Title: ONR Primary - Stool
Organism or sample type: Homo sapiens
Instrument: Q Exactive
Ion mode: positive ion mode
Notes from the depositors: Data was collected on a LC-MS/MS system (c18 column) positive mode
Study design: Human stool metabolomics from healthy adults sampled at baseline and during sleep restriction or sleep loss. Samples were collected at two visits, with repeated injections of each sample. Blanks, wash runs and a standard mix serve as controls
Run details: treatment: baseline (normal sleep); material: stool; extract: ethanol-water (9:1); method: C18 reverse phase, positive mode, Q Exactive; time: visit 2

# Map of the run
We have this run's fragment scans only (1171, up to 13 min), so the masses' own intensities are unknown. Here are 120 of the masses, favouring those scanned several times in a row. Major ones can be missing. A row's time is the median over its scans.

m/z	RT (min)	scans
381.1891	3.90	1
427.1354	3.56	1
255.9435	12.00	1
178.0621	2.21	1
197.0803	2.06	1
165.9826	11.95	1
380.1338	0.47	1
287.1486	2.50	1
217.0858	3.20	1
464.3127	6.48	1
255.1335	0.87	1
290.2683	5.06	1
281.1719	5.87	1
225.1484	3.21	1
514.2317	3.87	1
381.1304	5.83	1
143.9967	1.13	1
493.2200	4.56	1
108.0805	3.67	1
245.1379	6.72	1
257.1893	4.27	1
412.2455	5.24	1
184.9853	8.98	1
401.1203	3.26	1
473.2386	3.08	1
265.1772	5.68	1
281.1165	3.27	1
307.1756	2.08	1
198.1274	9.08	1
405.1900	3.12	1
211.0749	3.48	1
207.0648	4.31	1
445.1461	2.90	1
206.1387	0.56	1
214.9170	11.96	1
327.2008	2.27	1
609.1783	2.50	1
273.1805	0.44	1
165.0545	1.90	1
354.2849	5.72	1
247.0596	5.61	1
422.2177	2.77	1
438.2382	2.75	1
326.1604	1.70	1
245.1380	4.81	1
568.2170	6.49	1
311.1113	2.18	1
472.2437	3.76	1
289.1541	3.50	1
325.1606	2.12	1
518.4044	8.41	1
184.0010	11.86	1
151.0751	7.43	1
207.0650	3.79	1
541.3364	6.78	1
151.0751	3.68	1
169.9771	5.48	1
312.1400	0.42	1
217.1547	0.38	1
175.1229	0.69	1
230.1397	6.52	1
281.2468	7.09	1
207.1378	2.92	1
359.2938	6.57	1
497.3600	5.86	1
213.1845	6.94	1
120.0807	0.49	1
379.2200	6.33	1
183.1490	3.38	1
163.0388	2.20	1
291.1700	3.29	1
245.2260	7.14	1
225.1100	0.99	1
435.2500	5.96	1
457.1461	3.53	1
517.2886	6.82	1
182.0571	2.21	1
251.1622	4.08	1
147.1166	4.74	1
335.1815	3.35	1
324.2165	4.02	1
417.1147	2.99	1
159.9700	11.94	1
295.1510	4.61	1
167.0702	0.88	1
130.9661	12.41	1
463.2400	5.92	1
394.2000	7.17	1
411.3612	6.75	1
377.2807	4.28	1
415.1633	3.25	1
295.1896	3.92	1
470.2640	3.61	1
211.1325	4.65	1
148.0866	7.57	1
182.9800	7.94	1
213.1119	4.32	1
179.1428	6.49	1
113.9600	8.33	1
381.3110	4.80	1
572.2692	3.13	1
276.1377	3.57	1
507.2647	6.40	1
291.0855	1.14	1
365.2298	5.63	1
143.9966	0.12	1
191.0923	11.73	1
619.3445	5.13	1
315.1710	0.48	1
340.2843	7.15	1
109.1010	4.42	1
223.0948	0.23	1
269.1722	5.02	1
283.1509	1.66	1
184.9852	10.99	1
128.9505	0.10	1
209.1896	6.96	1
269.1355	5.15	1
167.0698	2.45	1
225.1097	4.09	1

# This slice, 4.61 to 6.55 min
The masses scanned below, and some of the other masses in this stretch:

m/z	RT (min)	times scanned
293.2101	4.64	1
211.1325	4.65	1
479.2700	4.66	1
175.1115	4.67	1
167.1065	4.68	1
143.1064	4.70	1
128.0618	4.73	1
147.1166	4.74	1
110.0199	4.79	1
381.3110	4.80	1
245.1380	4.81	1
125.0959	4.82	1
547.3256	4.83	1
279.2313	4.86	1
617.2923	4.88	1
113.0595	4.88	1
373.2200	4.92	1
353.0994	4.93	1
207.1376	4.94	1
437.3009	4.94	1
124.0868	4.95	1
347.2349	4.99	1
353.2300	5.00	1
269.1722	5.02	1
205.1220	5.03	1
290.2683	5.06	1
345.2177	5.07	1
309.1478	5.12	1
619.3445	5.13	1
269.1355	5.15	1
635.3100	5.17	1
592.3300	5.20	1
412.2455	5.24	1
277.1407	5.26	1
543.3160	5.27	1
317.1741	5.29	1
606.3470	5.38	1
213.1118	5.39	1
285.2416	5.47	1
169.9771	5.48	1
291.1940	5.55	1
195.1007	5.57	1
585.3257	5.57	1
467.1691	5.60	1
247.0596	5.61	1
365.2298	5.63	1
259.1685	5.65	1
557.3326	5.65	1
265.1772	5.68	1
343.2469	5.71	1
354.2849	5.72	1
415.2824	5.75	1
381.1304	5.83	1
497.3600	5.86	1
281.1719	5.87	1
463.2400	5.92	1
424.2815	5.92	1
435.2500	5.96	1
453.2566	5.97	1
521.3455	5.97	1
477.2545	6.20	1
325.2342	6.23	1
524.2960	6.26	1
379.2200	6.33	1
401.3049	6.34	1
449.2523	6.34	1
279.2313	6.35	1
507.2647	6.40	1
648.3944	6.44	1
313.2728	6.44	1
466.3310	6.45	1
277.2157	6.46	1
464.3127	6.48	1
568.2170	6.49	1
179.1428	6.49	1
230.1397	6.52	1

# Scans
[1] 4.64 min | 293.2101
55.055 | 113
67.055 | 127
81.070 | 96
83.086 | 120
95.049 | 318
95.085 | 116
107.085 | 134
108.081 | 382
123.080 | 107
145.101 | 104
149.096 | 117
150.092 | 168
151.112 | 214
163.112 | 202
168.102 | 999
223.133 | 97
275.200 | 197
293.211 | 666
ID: Ion formula C18H29O3+; adduct and structure open. Estimated probability 1.00. Likely class: Fatty Acyls.
Peaks: 55.055 C4H7+; 67.055 C5H7+; 81.070 C6H9+; 83.086 C6H11+; 95.049 C6H7O+; 95.085 C7H11+; 107.085 C8H11+; 123.080 C8H11O+; 145.101 C11H13+; 149.096 C10H13O+; 151.112 C10H15O+; 163.112 C11H15O+; 223.133 C13H19O3+; 275.200 C18H27O2+; 293.211 C18H29O3+ (precursor)

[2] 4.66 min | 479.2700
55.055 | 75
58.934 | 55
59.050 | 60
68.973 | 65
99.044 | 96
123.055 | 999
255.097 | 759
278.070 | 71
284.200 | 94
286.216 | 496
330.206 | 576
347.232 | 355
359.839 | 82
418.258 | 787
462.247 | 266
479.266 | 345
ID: Low-mass fragments fit 123.055 C6H7N2O+, 99.044 C5H7O2+. No formula scored well. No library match.

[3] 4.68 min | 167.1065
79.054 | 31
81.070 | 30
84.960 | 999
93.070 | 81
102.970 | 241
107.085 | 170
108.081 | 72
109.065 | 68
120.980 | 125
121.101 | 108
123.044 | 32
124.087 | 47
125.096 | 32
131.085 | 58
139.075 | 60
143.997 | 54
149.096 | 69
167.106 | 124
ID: Ion C10H15O2+, likely [M+H]+ of C10H14O2; structure open. Much of the strong signal is not assigned to this ion.

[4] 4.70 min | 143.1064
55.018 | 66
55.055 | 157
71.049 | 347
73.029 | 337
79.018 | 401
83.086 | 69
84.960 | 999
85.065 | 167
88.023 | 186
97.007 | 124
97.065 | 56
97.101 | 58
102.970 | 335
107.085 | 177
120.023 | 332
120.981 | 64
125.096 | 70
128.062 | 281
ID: Ion formula C8H15O2+; adduct and structure open. Much of the strong signal is not assigned to this ion.

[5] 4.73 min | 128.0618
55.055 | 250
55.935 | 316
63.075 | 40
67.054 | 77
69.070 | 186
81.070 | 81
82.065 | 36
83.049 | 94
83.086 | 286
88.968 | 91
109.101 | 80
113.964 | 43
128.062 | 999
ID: Low-mass fragments fit 67.054 C5H7+. No formula scored well. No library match.

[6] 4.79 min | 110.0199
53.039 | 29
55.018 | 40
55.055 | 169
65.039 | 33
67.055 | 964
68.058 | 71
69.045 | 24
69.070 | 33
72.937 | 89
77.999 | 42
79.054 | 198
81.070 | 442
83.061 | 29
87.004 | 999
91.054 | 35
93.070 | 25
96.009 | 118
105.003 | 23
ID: Reads as inorganic or metal-containing ion. This scan alone may not settle the call. Estimated probability 0.90.

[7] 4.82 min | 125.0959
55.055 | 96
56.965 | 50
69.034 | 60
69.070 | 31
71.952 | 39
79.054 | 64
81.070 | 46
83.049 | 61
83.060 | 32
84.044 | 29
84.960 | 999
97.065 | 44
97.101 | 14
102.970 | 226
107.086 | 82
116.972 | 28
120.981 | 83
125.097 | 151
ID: Ion C8H13O+, likely [M+H]+ of C8H12O; structure open. Much of the strong signal is not assigned to this ion.

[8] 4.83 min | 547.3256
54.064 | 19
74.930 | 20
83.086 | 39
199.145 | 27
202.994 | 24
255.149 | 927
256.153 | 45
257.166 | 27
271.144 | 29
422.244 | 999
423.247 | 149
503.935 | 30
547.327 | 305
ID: Ion C32H43N4O4+, likely [M+H]+ of C32H42N4O4; structure open. Estimated probability 0.79. Likely class: Tetrapyrroles and derivatives.
Peaks: 255.149 C16H19N2O+; 422.244 C25H32N3O3+; 547.327 C32H43N4O4+ (precursor)

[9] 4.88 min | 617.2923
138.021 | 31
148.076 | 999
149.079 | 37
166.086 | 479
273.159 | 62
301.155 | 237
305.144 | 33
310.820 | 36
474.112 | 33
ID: Low-mass fragments fit 166.086 C9H12NO2+. No formula scored well. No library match.

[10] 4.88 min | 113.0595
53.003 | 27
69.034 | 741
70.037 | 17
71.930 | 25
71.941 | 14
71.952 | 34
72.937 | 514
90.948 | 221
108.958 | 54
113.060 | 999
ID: [M+H-H2O]+ of C6H10O3; best candidate, uncertain: (Hydroxyethyl)methacrylate, C=C(C)C(=O)OCCO. Estimated probability 0.70.
Ranked candidates for C6H10O3 [M+H-H2O]+: (Hydroxyethyl)methacrylate, C=C(C)C(=O)OCCO: 70%; other: 30%
Peaks: 69.034 C4H5O+; 113.060 C6H9O2+ (precursor)

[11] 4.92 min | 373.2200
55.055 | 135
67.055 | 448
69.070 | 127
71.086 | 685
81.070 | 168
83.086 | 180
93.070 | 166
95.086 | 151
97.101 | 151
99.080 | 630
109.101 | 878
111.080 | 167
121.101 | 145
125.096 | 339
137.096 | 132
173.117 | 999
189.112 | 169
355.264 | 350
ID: Best ion formula, uncertain: C19H33O7+. This spectrum alone may not be enough to confirm it. Estimated probability 0.59.
Peaks: 55.055 C4H7+; 67.055 C5H7+; 69.070 C5H9+; 71.086 C5H11+; 81.070 C6H9+; 83.086 C6H11+; 93.070 C7H9+; 95.086 C7H11+; 97.101 C7H13+; 99.080 C6H11O+; 109.101 C8H13+; 111.080 C7H11O+; 121.101 C9H13+; 125.096 C8H13O+; 137.096 C9H13O+; 173.117 C9H17O3+; 189.112 C9H17O4+

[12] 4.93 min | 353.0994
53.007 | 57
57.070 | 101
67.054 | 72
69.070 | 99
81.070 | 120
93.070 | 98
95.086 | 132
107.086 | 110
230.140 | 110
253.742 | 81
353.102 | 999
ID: Best ion formula, uncertain: C18H18NaO6+. This scan alone may not settle the call. Estimated probability 0.72.
Peaks: 57.070 C4H9+; 67.054 C5H7+; 69.070 C5H9+; 81.070 C6H9+; 93.070 C7H9+; 95.086 C7H11+; 107.086 C8H11+; 353.102 C18H18NaO6+ (precursor)

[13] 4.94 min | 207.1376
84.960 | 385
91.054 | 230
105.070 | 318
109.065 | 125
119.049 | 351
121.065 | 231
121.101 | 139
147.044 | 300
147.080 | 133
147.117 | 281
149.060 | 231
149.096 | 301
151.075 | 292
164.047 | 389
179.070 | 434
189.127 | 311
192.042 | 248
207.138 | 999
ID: Ion formula C13H19O2+; adduct and structure open. Estimated probability 0.99.
Peaks: 91.054 C7H7+; 105.070 C8H9+; 109.065 C7H9O+; 119.049 C8H7O+; 121.065 C8H9O+; 121.101 C9H13+; 147.080 C10H11O+; 147.117 C11H15+; 149.060 C9H9O2+; 149.096 C10H13O+; 151.075 C9H11O2+; 189.127 C13H17O+; 207.138 C13H19O2+ (precursor)

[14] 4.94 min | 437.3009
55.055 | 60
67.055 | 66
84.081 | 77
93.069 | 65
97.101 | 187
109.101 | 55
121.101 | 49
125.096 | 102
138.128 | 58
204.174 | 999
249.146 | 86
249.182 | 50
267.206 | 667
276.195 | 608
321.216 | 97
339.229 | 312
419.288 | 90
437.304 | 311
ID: Best ion formula, uncertain: C24H41N2O5+. Estimated probability 0.64.
Peaks: 55.055 C4H7+; 67.055 C5H7+; 84.081 C5H10N+; 93.069 C7H9+; 97.101 C7H13+; 109.101 C8H13+; 121.101 C9H13+; 125.096 C8H13O+; 138.128 C9H16N+; 204.174 C14H22N+; 249.182 C11H25N2O4+; 267.206 C15H27N2O2+; 276.195 C17H26NO2+; 321.216 C18H29N2O3+; 339.229 C18H31N2O4+; 437.304 C24H41N2O5+ (precursor)

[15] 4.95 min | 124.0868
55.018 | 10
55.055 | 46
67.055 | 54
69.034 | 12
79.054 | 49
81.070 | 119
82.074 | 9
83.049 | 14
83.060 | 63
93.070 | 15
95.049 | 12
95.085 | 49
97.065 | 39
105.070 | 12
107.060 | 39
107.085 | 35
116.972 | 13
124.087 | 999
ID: Ion formula C6H10N3+; adduct and structure open.

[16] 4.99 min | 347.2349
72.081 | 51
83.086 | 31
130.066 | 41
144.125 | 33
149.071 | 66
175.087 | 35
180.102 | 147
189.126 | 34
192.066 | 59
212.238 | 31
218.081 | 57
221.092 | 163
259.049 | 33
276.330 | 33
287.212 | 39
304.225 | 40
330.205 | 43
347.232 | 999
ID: Low-mass fragments fit 83.086 C6H11+, 72.081 C4H10N+. No formula scored well. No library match.

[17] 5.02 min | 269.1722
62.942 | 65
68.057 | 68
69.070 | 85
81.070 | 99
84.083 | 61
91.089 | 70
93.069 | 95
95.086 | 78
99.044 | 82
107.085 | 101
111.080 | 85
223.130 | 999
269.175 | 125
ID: Neutral losses: C2H6O to 223.130. No formula scored well. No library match.

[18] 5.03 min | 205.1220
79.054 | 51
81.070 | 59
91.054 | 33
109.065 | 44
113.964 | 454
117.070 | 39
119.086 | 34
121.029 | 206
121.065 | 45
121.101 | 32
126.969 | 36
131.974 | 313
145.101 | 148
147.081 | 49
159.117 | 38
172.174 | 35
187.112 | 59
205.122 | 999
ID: Ion formula C13H17O2+; adduct and structure open. This scan alone may not settle the call.

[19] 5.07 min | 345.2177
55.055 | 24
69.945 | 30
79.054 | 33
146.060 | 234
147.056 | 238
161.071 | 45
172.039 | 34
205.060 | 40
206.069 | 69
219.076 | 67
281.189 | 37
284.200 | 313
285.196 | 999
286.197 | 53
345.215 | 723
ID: Ion C20H29N2O3+, likely [M+H]+ of C20H28N2O3; structure open. Estimated probability 0.84.
Peaks: 146.060 C9H8NO+; 147.056 C8H7N2O+; 161.071 C9H9N2O+; 205.060 C10H9N2O3+; 219.076 C11H11N2O3+; 284.200 C19H26NO+; 285.196 C18H25N2O+; 345.215 C20H29N2O3+ (precursor)

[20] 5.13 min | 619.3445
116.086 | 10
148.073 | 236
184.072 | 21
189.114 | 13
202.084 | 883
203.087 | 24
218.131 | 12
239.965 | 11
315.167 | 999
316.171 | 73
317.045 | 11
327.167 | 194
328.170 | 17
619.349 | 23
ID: [M+Na]+ of C33H48N4O6, probably Stercobilinogen, CCC1C(=O)NC(Cc2[nH]c(Cc3[nH]c(CC4NC(=O)C(C)C4CC)c(C)c3CCC(=O)O)c(CCC(=O)O)c2C)C1C. Estimated probability 0.77.
Ranked candidates for C33H48N4O6 [M+Na]+: Stercobilinogen, CCC1C(=O)NC(Cc2[nH]c(Cc3[nH]c(CC4NC(=O)C(C)C4CC)c(C)c3CCC(=O)O)c(CCC(=O)O)c2C)C1C: 77%; other: 23%
Peaks: 148.073 C7H11NNaO+; 202.084 C10H13NNaO2+; 315.167 C16H24N2NaO3+; 619.349 C33H48N4NaO6+ (precursor)

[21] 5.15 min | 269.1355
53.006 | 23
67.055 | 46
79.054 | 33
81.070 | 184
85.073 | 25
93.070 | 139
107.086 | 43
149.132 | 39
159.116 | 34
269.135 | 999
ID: Low-mass fragments fit 107.086 C8H11+, 93.070 C7H9+, 81.070 C6H9+, 79.054 C6H7+, 67.055 C5H7+. Formula candidates: C18H21S+ 0.46; C12H22NaO5+ 0.17. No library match.

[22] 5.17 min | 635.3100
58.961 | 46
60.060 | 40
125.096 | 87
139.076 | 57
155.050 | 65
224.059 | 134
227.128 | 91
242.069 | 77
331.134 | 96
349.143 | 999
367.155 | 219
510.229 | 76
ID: Low-mass fragments fit 139.076 C8H11O2+, 125.096 C8H13O+. No formula scored well. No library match.

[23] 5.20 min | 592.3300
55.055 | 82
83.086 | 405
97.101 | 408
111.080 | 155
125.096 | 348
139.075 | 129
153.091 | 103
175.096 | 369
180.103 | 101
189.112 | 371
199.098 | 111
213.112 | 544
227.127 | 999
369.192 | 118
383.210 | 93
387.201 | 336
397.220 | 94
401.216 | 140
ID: Best ion formula, uncertain: C28H50NO12+.
Peaks: 55.055 C4H7+; 83.086 C6H11+; 97.101 C7H13+; 111.080 C7H11O+; 125.096 C8H13O+; 139.075 C8H11O2+; 153.091 C9H13O2+; 175.096 C8H15O4+; 180.103 C10H14NO2+; 189.112 C9H17O4+; 213.112 C11H17O4+; 227.127 C12H19O4+; 369.192 C19H29O7+; 387.201 C19H31O8+; 401.216 C20H33O8+

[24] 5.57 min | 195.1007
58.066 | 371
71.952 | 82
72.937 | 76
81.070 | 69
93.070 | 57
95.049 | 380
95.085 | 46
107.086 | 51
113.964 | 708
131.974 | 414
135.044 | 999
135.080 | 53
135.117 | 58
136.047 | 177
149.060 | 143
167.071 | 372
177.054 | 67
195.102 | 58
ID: Ion C11H15O3+, likely [M+H]+ of C11H14O3; structure open. Estimated probability 0.87.
Peaks: 81.070 C6H9+; 93.070 C7H9+; 95.049 C6H7O+; 95.085 C7H11+; 107.086 C8H11+; 135.044 C8H7O2+; 135.080 C9H11O+; 149.060 C9H9O2+; 167.071 C9H11O3+; 195.102 C11H15O3+ (precursor)

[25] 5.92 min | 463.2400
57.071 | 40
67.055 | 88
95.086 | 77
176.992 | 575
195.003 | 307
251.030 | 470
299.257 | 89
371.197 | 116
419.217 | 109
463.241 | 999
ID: Tentatively the lipid LPG O-14:1 (C20H41O8P, [M+Na]+). Estimated probability 0.60.
Peaks: 57.071 C4H9+; 67.055 C5H7+; 95.086 C7H11+; 176.992 C3H7NaO5P+; 195.003 C3H9NaO6P+; 251.030 C6H13NaO7P+; 299.257 C18H35O3+; 371.197 C19H32O5P+; 419.217 C18H37NaO7P+; 463.241 C20H41NaO8P+ (precursor)

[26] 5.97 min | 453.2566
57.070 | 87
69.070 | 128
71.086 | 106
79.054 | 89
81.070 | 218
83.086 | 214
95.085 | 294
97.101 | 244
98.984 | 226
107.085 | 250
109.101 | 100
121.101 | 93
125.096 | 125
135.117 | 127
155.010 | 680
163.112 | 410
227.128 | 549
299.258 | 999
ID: Low-mass fragments fit 163.112 C11H15O+, 135.117 C10H15+, 125.096 C8H13O+, 121.101 C9H13+, 109.101 C8H13+, 107.085 C8H11+, 97.101 C7H13+, 95.085 C7H11+, 83.086 C6H11+, 81.070 C6H9+, 79.054 C6H7+, 71.086 C5H11+, 69.070 C5H9+, 57.070 C4H9+. No formula scored well. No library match.

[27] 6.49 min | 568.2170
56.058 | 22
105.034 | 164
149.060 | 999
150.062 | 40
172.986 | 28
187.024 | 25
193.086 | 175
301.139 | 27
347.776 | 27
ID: Ion C30H34NO10+, likely [M+NH4]+ of C30H30O10; structure open. Estimated probability 0.99.
Ranked candidates for C30H30O10 [M+NH4]+: O=C(OCCOCCOC(=O)c1ccccc1C(=O)OCCOCCOC(=O)c1ccccc1)c1ccccc1 (in silico): 19%; other: 81%
Peaks: 105.034 C7H5O+; 149.060 C9H9O2+; 193.086 C11H13O3+

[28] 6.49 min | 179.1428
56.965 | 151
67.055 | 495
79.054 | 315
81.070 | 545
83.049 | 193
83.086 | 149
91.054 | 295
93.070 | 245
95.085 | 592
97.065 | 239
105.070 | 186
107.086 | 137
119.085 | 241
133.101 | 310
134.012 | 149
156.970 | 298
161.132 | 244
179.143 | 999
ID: Ion formula C12H19O+; adduct and structure open. Estimated probability 0.99.
Peaks: 67.055 C5H7+; 79.054 C6H7+; 81.070 C6H9+; 83.049 C5H7O+; 83.086 C6H11+; 91.054 C7H7+; 93.070 C7H9+; 95.085 C7H11+; 97.065 C6H9O+; 105.070 C8H9+; 107.086 C8H11+; 119.085 C9H11+; 133.101 C10H13+; 161.132 C12H17+; 179.143 C12H19O+ (precursor)

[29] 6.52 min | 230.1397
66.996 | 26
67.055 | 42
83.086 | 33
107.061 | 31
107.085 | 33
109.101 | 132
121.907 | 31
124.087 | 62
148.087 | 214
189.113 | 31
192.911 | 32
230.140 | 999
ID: Best ion formula, uncertain: C12H16N5+. Estimated probability 0.86.
Peaks: 67.055 C5H7+; 83.086 C6H11+; 107.061 C6H7N2+; 107.085 C8H11+; 109.101 C8H13+; 124.087 C6H10N3+; 148.087 C8H10N3+; 189.113 C10H13N4+; 230.140 C12H16N5+ (precursor)

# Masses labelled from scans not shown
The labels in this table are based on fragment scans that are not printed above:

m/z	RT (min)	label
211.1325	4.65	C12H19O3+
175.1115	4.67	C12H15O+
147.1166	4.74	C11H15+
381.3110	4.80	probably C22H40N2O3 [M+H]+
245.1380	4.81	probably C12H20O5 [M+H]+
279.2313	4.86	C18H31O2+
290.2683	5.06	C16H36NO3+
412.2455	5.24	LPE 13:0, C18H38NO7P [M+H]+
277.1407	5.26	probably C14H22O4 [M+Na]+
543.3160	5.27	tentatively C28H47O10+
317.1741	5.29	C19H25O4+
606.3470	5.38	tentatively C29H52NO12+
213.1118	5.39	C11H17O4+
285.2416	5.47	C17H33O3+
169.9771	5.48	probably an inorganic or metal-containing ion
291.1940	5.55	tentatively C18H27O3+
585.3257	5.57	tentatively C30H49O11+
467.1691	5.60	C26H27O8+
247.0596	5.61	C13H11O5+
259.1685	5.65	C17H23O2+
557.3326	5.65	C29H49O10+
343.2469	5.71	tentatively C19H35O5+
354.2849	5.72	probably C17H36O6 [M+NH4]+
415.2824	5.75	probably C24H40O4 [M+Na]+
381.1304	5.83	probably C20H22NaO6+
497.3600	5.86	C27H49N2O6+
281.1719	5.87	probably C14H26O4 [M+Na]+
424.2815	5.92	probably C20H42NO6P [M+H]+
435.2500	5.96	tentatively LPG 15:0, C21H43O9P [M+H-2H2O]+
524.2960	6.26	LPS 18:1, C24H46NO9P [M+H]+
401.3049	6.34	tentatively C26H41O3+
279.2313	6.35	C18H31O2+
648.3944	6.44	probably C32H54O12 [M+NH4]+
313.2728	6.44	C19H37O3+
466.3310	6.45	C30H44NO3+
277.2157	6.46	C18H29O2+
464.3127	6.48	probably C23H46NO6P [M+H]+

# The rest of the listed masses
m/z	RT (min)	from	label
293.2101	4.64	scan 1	C18H29O3+
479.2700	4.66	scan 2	unlabelled
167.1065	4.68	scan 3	probably C10H14O2 [M+H]+ (the spectrum may be mixed)
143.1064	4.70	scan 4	probably C8H15O2+ (the spectrum may be mixed)
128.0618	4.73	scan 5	unlabelled
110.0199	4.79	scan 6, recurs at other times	probably an inorganic or metal-containing ion (perhaps background, or a peak's tail)
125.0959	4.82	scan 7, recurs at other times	probably C8H12O [M+H]+ (the spectrum may be mixed) (perhaps background, or a peak's tail)
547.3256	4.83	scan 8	probably C32H42N4O4 [M+H]+
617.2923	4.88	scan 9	unlabelled
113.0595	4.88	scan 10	tentatively (Hydroxyethyl)methacrylate, C6H10O3 [M+H-H2O]+, usually a lab contaminant
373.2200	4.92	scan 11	tentatively C19H33O7+
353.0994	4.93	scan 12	tentatively C18H18NaO6+
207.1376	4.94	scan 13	C13H19O2+
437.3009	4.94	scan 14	tentatively C24H41N2O5+
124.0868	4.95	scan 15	probably C6H10N3+
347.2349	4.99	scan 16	unlabelled
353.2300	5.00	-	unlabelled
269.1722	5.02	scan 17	unlabelled
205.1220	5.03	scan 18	probably C13H17O2+
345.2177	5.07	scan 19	probably C20H28N2O3 [M+H]+
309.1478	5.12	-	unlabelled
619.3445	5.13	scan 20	likely Stercobilinogen, C33H48N4O6 [M+Na]+
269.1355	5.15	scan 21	unlabelled
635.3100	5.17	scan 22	unlabelled
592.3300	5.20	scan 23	tentatively C28H50NO12+
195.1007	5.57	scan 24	probably C11H14O3 [M+H]+
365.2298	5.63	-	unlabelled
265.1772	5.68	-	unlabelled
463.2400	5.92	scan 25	tentatively LPG O-14:1, C20H41O8P [M+Na]+
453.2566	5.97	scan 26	unlabelled
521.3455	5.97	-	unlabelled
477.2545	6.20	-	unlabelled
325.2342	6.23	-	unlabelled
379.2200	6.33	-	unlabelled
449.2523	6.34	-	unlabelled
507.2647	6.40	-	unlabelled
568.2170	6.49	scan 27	probably C30H30O10 [M+NH4]+
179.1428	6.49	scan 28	C12H19O+
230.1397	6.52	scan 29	tentatively C12H16N5+